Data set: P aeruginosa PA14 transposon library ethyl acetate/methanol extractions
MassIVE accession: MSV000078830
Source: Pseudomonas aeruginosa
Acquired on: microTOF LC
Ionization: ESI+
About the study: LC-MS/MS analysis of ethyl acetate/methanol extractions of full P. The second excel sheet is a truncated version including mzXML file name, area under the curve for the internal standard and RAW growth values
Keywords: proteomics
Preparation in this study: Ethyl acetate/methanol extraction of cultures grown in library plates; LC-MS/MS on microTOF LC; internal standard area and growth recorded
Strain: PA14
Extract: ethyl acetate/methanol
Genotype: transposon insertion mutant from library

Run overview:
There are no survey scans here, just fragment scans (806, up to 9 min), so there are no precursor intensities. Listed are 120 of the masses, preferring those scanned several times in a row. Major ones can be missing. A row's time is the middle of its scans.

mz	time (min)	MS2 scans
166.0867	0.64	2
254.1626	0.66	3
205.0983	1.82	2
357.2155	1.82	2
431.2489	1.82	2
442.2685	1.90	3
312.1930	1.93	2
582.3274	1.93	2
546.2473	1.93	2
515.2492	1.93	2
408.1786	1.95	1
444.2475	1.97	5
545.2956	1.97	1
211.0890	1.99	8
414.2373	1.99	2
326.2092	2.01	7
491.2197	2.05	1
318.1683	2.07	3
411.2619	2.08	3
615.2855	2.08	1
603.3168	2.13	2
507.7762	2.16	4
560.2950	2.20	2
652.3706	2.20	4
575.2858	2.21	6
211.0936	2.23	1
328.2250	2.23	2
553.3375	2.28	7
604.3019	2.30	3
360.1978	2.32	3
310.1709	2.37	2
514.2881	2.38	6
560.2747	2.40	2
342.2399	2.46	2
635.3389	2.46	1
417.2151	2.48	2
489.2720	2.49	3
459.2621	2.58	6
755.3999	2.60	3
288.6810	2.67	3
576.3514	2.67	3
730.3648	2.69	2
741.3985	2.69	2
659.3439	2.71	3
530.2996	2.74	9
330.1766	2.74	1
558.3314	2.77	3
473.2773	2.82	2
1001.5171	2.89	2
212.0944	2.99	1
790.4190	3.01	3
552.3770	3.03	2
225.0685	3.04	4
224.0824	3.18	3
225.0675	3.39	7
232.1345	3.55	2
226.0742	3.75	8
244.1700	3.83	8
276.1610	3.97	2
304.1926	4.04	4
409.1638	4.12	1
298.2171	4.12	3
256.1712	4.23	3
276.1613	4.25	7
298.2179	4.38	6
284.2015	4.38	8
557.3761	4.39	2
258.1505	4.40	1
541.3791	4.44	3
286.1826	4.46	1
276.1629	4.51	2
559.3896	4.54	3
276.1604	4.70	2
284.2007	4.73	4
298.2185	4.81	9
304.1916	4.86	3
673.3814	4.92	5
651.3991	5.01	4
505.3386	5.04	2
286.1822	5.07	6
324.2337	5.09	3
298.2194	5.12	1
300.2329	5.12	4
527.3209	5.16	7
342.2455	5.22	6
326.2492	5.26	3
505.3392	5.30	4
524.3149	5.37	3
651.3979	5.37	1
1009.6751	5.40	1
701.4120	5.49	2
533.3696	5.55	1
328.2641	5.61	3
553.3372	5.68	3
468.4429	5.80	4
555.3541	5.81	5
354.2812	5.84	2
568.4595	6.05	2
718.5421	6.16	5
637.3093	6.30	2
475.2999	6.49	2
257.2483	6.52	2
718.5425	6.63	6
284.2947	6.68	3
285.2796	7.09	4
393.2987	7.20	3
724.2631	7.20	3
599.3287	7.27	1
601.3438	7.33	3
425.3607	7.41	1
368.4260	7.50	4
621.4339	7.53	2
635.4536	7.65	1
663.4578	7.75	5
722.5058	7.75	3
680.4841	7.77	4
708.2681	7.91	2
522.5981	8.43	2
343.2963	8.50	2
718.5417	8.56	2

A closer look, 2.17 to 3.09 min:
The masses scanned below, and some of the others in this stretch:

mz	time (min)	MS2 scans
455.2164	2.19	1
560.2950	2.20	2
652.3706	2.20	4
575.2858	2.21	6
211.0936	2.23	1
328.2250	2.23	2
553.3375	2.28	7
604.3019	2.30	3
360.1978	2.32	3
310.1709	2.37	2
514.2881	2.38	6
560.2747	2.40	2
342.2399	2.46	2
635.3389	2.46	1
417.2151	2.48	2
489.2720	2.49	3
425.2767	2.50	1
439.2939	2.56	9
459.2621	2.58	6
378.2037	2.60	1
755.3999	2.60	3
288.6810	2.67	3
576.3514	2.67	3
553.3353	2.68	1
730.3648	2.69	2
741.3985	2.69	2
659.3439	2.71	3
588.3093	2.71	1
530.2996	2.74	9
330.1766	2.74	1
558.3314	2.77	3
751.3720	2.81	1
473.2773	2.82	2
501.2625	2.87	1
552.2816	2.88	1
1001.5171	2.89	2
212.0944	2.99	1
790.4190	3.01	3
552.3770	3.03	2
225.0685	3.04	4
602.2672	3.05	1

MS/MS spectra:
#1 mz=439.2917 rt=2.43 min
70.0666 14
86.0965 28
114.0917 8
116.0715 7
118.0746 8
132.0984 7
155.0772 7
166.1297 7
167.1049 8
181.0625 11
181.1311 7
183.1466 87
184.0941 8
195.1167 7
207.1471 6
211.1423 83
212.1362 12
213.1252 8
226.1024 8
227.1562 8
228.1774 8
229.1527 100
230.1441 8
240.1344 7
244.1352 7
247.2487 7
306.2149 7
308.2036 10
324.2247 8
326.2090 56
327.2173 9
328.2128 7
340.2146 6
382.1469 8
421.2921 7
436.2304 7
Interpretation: Best ion formula, uncertain: C22H39N4O5+.
Peaks:
70.0666 = C4H8N+
86.0965 = C5H12N+
114.0917 = C6H12NO+
116.0715 = C5H10NO2+
181.0625 = C8H9N2O3+
181.1311 = C5H17N4O3+
184.0941 = C4H14N3O5+
195.1167 = C15H15+
227.1562 = C15H19N2+
229.1527 = C11H21N2O3+
240.1344 = C11H18N3O3+ (loss of C11H21NO2)
247.2487 = C12H31N4O+ (loss of C10H8O4)
308.2036 = C21H26NO+
324.2247 = C17H30N3O3+ (loss of C5H9NO2)
Possible structures for C22H38N4O5 [M+H]+ (probability):
CC(C)CC(N)C(=O)N1CCCC1C(=O)N1CCCC1C(=O)NC(CC(C)C)C(=O)O, p=0.06
CCC(C)C(NC(=O)C1CCCN1C(=O)C1CCCN1C(=O)C(N)CC(C)C)C(=O)O (in silico), p=0.04
none of these, p=0.90

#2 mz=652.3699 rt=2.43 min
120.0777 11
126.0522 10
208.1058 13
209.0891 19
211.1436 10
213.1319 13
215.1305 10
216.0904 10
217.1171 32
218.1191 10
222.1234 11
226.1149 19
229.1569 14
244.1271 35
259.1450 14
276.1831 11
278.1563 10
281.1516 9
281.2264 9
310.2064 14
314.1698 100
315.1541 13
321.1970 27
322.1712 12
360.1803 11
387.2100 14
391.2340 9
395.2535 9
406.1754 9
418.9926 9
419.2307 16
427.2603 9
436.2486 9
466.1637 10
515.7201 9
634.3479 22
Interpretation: Ion C30H50N7O9+, likely [M+H]+ of C30H49N7O9; structure open. This scan alone may not settle the call.
Peaks:
120.0777 = C3H10N3O2+
209.0891 = C5H13N4O5+
211.1436 = C11H19N2O2+
222.1234 = C11H16N3O2+
226.1149 = C5H16N5O5+
310.2064 = C11H28N5O5+
321.1970 = C21H25N2O+
322.1712 = C11H24N5O6+
406.1754 = C18H24N5O6+
466.1637 = C18H24N7O8+ (loss of C12H26O)

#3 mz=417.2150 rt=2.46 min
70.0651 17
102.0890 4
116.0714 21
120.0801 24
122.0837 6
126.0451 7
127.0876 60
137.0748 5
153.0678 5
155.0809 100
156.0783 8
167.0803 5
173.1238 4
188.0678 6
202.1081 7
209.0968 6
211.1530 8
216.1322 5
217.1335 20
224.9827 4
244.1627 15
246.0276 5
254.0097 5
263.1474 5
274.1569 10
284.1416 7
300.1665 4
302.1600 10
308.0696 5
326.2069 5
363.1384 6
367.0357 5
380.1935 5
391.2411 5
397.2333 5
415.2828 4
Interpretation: Best ion formula, uncertain: C21H29N4O5+.
Peaks:
70.0651 = C4H8N+
116.0714 = C5H10NO2+
120.0801 = C8H10N+
127.0876 = C6H11N2O+
155.0809 = C7H11N2O2+
167.0803 = C8H11N2O2+
202.1081 = C9H16NO4+
209.0968 = C15H13O+
211.1530 = C10H19N4O+
216.1322 = C9H18N3O3+
217.1335 = C13H17N2O+
244.1627 = C11H22N3O3+ (loss of C10H7NO2)
284.1416 = C16H18N3O2+ (loss of C5H11NO3)
Possible structures for C21H28N4O5 [M+H]+ (probability):
NC(Cc1ccccc1)C(=O)N1CCCC1C(=O)NCC(=O)N1CCCC1C(=O)O, p=0.31
NCC(=O)N1CCCC1C(=O)NC(Cc1ccccc1)C(=O)N1CCCC1C(=O)O (in silico), p=0.03
none of these, p=0.66

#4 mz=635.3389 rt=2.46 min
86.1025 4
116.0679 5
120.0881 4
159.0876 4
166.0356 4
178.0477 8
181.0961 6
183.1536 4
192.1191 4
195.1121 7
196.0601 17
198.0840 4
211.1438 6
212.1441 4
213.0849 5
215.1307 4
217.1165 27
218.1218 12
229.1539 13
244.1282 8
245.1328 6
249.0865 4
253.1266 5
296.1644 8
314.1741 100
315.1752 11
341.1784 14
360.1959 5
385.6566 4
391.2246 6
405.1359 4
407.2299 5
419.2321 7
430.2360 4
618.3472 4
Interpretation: Best ion formula, uncertain: C30H47N6O9+. This scan alone may not settle the call.
Peaks:
159.0876 = C5H11N4O2+
181.0961 = C9H13N2O2+
195.1121 = C10H15N2O2+
211.1438 = C11H19N2O2+
212.1441 = C15H18N+
229.1539 = C11H21N2O3+
244.1282 = C10H18N3O4+
296.1644 = C19H22NO2+

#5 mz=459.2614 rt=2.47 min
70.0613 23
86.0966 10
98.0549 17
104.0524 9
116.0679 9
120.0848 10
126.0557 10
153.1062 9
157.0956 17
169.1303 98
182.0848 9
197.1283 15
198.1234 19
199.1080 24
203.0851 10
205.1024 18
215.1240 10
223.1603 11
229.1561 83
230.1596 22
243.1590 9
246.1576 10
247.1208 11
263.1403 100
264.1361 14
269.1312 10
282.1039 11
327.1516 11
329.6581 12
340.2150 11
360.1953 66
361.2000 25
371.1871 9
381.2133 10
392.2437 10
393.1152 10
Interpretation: Best ion formula, uncertain: C24H35N4O5+. This scan alone may not settle the call.
Peaks:
86.0966 = C5H12N+
126.0557 = C6H8NO2+
157.0956 = C7H13N2O2+
197.1283 = C10H17N2O2+
198.1234 = C9H16N3O2+
199.1080 = C9H15N2O3+
203.0851 = C16H11+
205.1024 = C16H13+
327.1516 = C22H19N2O+
381.2133 = C18H29N4O5+ (loss of C6H6)
392.2437 = C22H34NO5+ (loss of C2HN3)
Possible structures for C24H34N4O5 [M+H]+ (probability):
CC(C)C(N)C(=O)N1CCCC1C(=O)N1CCCC1C(=O)NC(Cc1ccccc1)C(=O)O (in silico), p=0.08
CC(C)C(NC(=O)C1CCCN1)C(=O)N1CCCC1C(=O)NC(Cc1ccccc1)C(=O)O (in silico), p=0.03
CC(C)C(N)C(=O)N1CCCC1C(=O)NC(Cc1ccccc1)C(=O)N1CCCC1C(=O)O (in silico), p=0.03
none of these, p=0.86

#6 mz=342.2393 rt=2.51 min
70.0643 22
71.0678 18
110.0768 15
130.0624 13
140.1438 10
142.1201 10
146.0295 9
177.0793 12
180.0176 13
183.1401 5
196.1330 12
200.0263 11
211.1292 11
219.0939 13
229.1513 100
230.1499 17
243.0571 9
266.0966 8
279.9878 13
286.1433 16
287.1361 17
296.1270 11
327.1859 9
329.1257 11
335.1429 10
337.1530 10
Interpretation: The ion is C17H32N3O4+. This scan alone may not settle the call. Much of the strong signal is not assigned to this ion.

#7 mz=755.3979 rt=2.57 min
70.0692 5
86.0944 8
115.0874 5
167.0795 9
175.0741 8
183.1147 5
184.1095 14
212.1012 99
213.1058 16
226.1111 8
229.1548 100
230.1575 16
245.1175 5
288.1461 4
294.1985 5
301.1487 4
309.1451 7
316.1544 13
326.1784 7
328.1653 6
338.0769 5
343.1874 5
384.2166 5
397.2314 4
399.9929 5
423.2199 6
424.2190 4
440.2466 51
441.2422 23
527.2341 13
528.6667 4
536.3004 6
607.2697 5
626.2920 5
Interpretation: Ion C33H55N8O12+, likely [M+H]+ of C33H54N8O12; structure open. This scan alone may not settle the call.
Peaks:
115.0874 = C5H11N2O+
226.1111 = C12H12N5+
229.1548 = C11H21N2O3+
294.1985 = C19H24N3+

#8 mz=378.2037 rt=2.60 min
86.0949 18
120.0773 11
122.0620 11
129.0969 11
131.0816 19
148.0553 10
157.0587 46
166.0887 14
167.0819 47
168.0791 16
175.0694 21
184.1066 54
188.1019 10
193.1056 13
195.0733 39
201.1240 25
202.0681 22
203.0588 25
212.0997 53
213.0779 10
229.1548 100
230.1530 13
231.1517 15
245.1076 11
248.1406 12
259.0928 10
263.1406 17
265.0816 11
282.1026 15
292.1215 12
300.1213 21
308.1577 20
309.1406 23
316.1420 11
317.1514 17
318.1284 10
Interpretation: Best ion formula, uncertain: C19H28N3O5+. This scan alone may not settle the call.
Peaks:
86.0949 = C5H12N+
120.0773 = C3H10N3O2+
131.0816 = C5H11N2O2+
167.0819 = C8H11N2O2+
168.0791 = C12H10N+
175.0694 = C6H11N2O4+
184.1066 = C8H14N3O2+ (loss of C11H14O3)
188.1019 = C7H14N3O3+ (loss of C12H14O2)
201.1240 = C9H17N2O3+ (loss of C10H11NO2)
229.1548 = C11H21N2O3+ (loss of C8H7NO2)
230.1530 = C15H20NO+ (loss of C4H8N2O4)
231.1517 = C14H19N2O+ (loss of C5H9NO4)
245.1076 = C17H13N2+
263.1406 = C14H19N2O3+ (loss of C5H9NO2)
265.0816 = C12H13N2O5+ (loss of C7H15N)
300.1213 = C17H18NO4+
308.1577 = C15H22N3O4+ (loss of C4H6O)
317.1514 = C17H21N2O4+ (loss of C2H7NO)

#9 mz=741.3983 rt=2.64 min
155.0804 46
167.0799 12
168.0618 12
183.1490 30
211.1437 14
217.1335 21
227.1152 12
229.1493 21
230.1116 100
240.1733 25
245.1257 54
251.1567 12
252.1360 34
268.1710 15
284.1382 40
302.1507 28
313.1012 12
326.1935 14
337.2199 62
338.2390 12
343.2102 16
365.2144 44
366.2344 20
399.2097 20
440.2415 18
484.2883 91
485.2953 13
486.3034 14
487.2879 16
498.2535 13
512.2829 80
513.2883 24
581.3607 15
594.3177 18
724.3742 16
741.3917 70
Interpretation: Tentatively CCC(C)C(NC(=O)C1CCCN1C(=O)CNC(=O)C1CCCN1C(=O)C(N)Cc1ccccc1)C(=O)N1CCCC1C(=O)NC(CC(N)=O)C(=O)O or a related isomer (C36H52N8O9, [M+H]+).
Peaks:
183.1490 = C10H19N2O+
217.1335 = C13H17N2O+
338.2390 = C13H32N5O5+
724.3742 = C36H50N7O9+ (loss of NH3)
741.3917 = C36H53N8O9+ precursor

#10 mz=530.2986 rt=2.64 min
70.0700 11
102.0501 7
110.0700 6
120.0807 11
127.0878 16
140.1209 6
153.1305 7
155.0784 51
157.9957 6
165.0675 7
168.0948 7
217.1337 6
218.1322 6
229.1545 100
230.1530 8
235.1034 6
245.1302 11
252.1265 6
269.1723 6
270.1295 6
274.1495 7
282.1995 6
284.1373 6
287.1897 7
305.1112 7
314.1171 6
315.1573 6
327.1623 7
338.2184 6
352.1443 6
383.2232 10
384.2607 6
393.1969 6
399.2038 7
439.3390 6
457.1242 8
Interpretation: Tentatively CCC(C)C(NC(=O)C1CCCN1C(=O)CNC(=O)C1CCCN1C(=O)C(N)Cc1ccccc1)C(=O)O or a related isomer (C27H39N5O6, [M+H]+). Class: Polypeptides. This scan alone may not settle the call.
Peaks:
110.0700 = C5H8N3+
120.0807 = C8H10N+
127.0878 = C6H11N2O+
165.0675 = C8H9N2O2+
217.1337 = C13H17N2O+
229.1545 = C11H21N2O3+
230.1530 = C15H20NO+
235.1034 = C7H15N4O5+
252.1265 = C14H14N5+
270.1295 = C20H16N+
274.1495 = C10H20N5O4+
287.1897 = C16H23N4O+
305.1112 = C15H17N2O5+
314.1171 = C16H16N3O4+
327.1623 = C20H23O4+
338.2184 = C16H28N5O3+ (loss of C11H12O3)
Possible structures for C27H39N5O6 [M+H]+ (probability):
CCC(C)C(NC(=O)C1CCCN1C(=O)CNC(=O)C1CCCN1C(=O)C(N)Cc1ccccc1)C(=O)O, p=0.33
CC(C)CC(NC(=O)C1CCCN1C(=O)CNC(=O)C1CCCN1C(=O)C(N)Cc1ccccc1)C(=O)O (in silico), p=0.07
CCC(C)C(NC(=O)C1CCCN1C(=O)C(Cc1ccccc1)NC(=O)C1CCCN1C(=O)CN)C(=O)O, p=0.03
none of these, p=0.57

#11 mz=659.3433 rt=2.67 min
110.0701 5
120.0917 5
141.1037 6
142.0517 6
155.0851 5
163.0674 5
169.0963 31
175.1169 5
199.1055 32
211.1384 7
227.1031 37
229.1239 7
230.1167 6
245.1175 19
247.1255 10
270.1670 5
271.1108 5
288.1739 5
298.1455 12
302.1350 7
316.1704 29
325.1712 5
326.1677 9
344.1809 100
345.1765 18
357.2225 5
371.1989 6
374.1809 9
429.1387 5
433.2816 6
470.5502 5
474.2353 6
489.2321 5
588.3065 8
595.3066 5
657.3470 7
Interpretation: Ion C32H47N6O9+, likely [M+H]+ of C32H46N6O9; structure open. Class: Carboxylic acids and derivatives. This scan alone may not settle the call.
Peaks:
110.0701 = C5H8N3+
141.1037 = C7H13N2O+
155.0851 = C12H11+
169.0963 = C8H13N2O2+
175.1169 = C6H15N4O2+
211.1384 = C6H19N4O4+
230.1167 = C14H16NO2+
247.1255 = C17H15N2+
298.1455 = C18H20NO3+
302.1350 = C12H20N3O6+
474.2353 = C23H32N5O6+ (loss of C9H15NO3)
588.3065 = C29H42N5O8+ (loss of C3H5NO)
Possible structures for C32H46N6O9 [M+H]+ (probability):
CC(N)C(=O)N1CCCC1C(=O)NC(Cc1ccccc1)C(=O)N1CCCC1C(=O)NC(CCC(=O)O)C(=O)NC(C(=O)O)C(C)C (in silico), p=0.20
none of these, p=0.80

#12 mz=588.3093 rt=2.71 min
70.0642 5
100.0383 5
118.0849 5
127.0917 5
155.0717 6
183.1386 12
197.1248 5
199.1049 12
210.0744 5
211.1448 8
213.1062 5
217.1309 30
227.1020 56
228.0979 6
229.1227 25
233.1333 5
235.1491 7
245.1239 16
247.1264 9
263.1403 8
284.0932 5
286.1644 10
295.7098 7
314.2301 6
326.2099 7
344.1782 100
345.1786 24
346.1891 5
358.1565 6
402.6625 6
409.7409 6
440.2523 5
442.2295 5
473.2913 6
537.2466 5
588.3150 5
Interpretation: Ion C29H42N5O8+, likely [M+H]+ of C29H41N5O8; structure open. This scan alone may not settle the call.
Peaks:
70.0642 = C4H8N+
100.0383 = C4H6NO2+
155.0717 = C8H11O3+
183.1386 = C11H19O2+
197.1248 = C5H17N4O4+
199.1049 = C4H15N4O5+
211.1448 = C11H19N2O2+
227.1020 = C10H15N2O4+
228.0979 = C9H14N3O4+
229.1227 = C15H17O2+
233.1333 = C18H17+
235.1491 = C18H19+
245.1239 = C9H17N4O4+
247.1264 = C10H19N2O5+
358.1565 = C15H24N3O7+

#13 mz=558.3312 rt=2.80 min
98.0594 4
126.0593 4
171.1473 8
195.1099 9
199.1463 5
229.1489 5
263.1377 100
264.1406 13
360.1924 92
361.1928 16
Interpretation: Likely CC(C)C(N)C(=O)NC(C(=O)N1CCCC1C(=O)N1CCCC1C(=O)NC(Cc1ccccc1)C(=O)O)C(C)C or a close isomer (C29H43N5O6, [M+H]+). Class: Polypeptides.
Peaks:
98.0594 = C5H8NO+
195.1099 = C5H15N4O4+
360.1924 = C19H26N3O4+ (loss of C10H18N2O2)

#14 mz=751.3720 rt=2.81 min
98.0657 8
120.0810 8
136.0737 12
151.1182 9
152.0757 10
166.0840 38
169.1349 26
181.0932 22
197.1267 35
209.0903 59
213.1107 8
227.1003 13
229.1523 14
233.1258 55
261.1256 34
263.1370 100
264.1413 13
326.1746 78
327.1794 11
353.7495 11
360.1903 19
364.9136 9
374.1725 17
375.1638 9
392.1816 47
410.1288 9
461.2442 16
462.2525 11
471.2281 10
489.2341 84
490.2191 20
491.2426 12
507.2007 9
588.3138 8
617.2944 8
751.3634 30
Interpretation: Likely CC(C)C(NC(=O)C1CCCN1C(=O)C(N)Cc1ccc(O)cc1)C(=O)NC(CCC(=O)O)C(=O)N1CCCC1C(=O)NC(Cc1ccccc1)C(=O)O or a close isomer (C38H50N6O10, [M+H]+). Class: Carboxylic acids and derivatives.
Peaks:
120.0810 = C8H10N+
151.1182 = C4H15N4O2+
169.1349 = C9H17N2O+
181.0932 = C4H13N4O4+
229.1523 = C11H21N2O3+
751.3634 = C38H51N6O10+ precursor

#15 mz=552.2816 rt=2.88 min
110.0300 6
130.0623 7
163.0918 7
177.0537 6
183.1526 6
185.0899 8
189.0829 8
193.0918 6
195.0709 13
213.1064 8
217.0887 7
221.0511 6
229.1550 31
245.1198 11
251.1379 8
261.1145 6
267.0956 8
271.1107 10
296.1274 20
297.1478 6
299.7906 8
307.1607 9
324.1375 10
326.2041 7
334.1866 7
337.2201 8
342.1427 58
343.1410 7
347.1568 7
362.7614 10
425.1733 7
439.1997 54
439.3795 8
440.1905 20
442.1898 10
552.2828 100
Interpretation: Tentatively CCC(C)C(NC(=O)C1CCCN1C(=O)CNC(=O)C1CCCN1C(=O)C(N)Cc1ccccc1)C(=O)O or a related isomer (C27H39N5O6, [M+Na]+). This ion alone may not settle the call.
Peaks:
193.0918 = C5H13N4O4+
195.0709 = C4H11N4O5+
324.1375 = C18H18N3O3+
442.1898 = C21H29N3NaO6+ (loss of C6H10N2)
552.2828 = C27H39N5NaO6+ precursor

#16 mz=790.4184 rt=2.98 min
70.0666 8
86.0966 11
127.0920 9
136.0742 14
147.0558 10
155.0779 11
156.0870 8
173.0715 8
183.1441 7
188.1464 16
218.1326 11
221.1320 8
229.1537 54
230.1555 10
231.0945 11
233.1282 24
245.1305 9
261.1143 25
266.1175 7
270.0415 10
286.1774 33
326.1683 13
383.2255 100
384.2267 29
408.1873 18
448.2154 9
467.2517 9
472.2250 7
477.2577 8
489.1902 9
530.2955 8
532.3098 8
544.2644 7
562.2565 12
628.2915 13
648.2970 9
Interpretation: Likely CCC(C)C(NC(=O)C1CCCN1C(=O)CNC(=O)C1CCCN1C(=O)C(Cc1ccccc1)NC(=O)C1CCCN1C(=O)C(N)Cc1ccc(O)cc1)C(=O)O or a close isomer (C41H55N7O9, [M+H]+).
Peaks:
70.0666 = C4H8N+
86.0966 = C5H12N+
147.0558 = C8H7N2O+
156.0870 = C5H10N5O+
173.0715 = C10H9N2O+
221.1320 = C17H17+
229.1537 = C11H21N2O3+
231.0945 = C4H15N4O7+
233.1282 = C13H17N2O2+

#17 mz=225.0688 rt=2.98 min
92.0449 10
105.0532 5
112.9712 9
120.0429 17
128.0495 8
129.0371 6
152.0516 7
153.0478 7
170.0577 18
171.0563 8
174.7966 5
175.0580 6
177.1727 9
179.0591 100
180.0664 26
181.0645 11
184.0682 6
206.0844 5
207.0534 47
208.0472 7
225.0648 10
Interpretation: [M+H]+ of C13H8N2O2, probably phenazine-1-carboxylic acid, O=C(O)c1cccc2nc3ccccc3nc12. Class: Diazanaphthalenes.
Peaks:
120.0429 = C7H6NO+ (loss of C6H3NO)
128.0495 = C9H6N+ (loss of C4H3NO2)
171.0563 = C10H7N2O+ (loss of C3H2O)
179.0591 = C12H7N2+ (loss of CH2O2)
207.0534 = C13H7N2O+ (loss of H2O)
225.0648 = C13H9N2O2+ precursor
Possible structures for C13H8N2O2 [M+H]+ (probability):
phenazine-1-carboxylic acid, O=C(O)c1cccc2nc3ccccc3nc12, p=0.89
none of these, p=0.11

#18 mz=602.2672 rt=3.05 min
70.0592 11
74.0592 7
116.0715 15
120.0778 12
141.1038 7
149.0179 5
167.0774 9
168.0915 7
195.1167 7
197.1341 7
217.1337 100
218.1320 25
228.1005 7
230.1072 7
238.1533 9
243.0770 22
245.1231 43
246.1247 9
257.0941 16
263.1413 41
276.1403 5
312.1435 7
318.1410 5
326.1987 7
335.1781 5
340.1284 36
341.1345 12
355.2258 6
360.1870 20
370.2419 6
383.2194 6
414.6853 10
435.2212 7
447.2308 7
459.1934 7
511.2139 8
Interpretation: Ion C29H40N5O7S+, likely [M+H]+ of C29H39N5O7S; structure open. This scan alone may not settle the call.
Peaks:
74.0592 = C3H8NO+
116.0715 = C5H10NO2+
120.0778 = C3H10N3O2+
141.1038 = C7H13N2O+
217.1337 = C13H17N2O+
218.1320 = C9H20N3OS+
Possible structures for C29H39N5O7S [M+H]+ (probability):
CSCCC(NC(=O)C1CCC(=O)N1)C(=O)N1CCCC1C(=O)NC(Cc1ccccc1)C(=O)N1CCCC1C(=O)O (in silico), p=0.18
none of these, p=0.82

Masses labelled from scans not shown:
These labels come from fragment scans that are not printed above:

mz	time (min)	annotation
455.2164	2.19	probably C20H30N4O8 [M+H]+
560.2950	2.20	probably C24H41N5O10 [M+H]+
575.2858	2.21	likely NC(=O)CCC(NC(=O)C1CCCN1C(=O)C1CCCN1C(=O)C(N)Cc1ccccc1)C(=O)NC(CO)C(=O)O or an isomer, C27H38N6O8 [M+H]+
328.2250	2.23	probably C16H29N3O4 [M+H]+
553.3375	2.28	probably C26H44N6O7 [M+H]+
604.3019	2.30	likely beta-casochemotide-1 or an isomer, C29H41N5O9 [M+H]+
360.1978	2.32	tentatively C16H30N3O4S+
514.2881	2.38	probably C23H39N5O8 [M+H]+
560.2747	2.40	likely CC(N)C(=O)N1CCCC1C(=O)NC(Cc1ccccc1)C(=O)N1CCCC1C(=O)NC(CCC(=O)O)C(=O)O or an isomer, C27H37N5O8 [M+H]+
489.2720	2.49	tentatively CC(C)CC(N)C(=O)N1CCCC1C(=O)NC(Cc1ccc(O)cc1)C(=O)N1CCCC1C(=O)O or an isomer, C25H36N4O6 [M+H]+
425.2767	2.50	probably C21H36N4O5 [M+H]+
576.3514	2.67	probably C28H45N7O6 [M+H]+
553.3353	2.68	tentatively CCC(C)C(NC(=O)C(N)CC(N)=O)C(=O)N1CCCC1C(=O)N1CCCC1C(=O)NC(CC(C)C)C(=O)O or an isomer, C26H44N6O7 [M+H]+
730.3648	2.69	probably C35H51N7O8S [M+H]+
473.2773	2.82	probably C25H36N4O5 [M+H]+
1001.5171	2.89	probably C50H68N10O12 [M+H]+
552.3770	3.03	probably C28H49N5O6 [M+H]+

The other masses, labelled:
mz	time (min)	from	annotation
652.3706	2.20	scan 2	probably C30H49N7O9 [M+H]+
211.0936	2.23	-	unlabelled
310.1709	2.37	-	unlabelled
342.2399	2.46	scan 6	probably C17H32N3O4+ (the spectrum may be mixed)
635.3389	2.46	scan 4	tentatively C30H47N6O9+
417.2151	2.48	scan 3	tentatively C21H29N4O5+
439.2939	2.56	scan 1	tentatively C22H39N4O5+
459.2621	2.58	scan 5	tentatively C24H35N4O5+
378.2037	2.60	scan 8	tentatively C19H28N3O5+
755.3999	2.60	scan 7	probably C33H54N8O12 [M+H]+
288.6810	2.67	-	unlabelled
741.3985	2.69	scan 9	tentatively CCC(C)C(NC(=O)C1CCCN1C(=O)CNC(=O)C1CCCN1C(=O)C(N)Cc1ccccc1)C(=O)N1CCCC1C(=O)NC(CC(N)=O)C(=O)O or an isomer, C36H52N8O9 [M+H]+
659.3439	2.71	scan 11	probably C32H46N6O9 [M+H]+
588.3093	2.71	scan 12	probably C29H41N5O8 [M+H]+
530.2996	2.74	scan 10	tentatively CCC(C)C(NC(=O)C1CCCN1C(=O)CNC(=O)C1CCCN1C(=O)C(N)Cc1ccccc1)C(=O)O or an isomer, C27H39N5O6 [M+H]+
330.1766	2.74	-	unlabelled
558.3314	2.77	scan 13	likely CC(C)C(N)C(=O)NC(C(=O)N1CCCC1C(=O)N1CCCC1C(=O)NC(Cc1ccccc1)C(=O)O)C(C)C or an isomer, C29H43N5O6 [M+H]+
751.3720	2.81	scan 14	likely CC(C)C(NC(=O)C1CCCN1C(=O)C(N)Cc1ccc(O)cc1)C(=O)NC(CCC(=O)O)C(=O)N1CCCC1C(=O)NC(Cc1ccccc1)C(=O)O or an isomer, C38H50N6O10 [M+H]+
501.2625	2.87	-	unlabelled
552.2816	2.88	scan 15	tentatively CCC(C)C(NC(=O)C1CCCN1C(=O)CNC(=O)C1CCCN1C(=O)C(N)Cc1ccccc1)C(=O)O or an isomer, C27H39N5O6 [M+Na]+
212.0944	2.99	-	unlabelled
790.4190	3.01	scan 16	likely CCC(C)C(NC(=O)C1CCCN1C(=O)CNC(=O)C1CCCN1C(=O)C(Cc1ccccc1)NC(=O)C1CCCN1C(=O)C(N)Cc1ccc(O)cc1)C(=O)O or an isomer, C41H55N7O9 [M+H]+
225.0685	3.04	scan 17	likely phenazine-1-carboxylic acid, C13H8N2O2 [M+H]+
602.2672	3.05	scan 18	probably C29H39N5O7S [M+H]+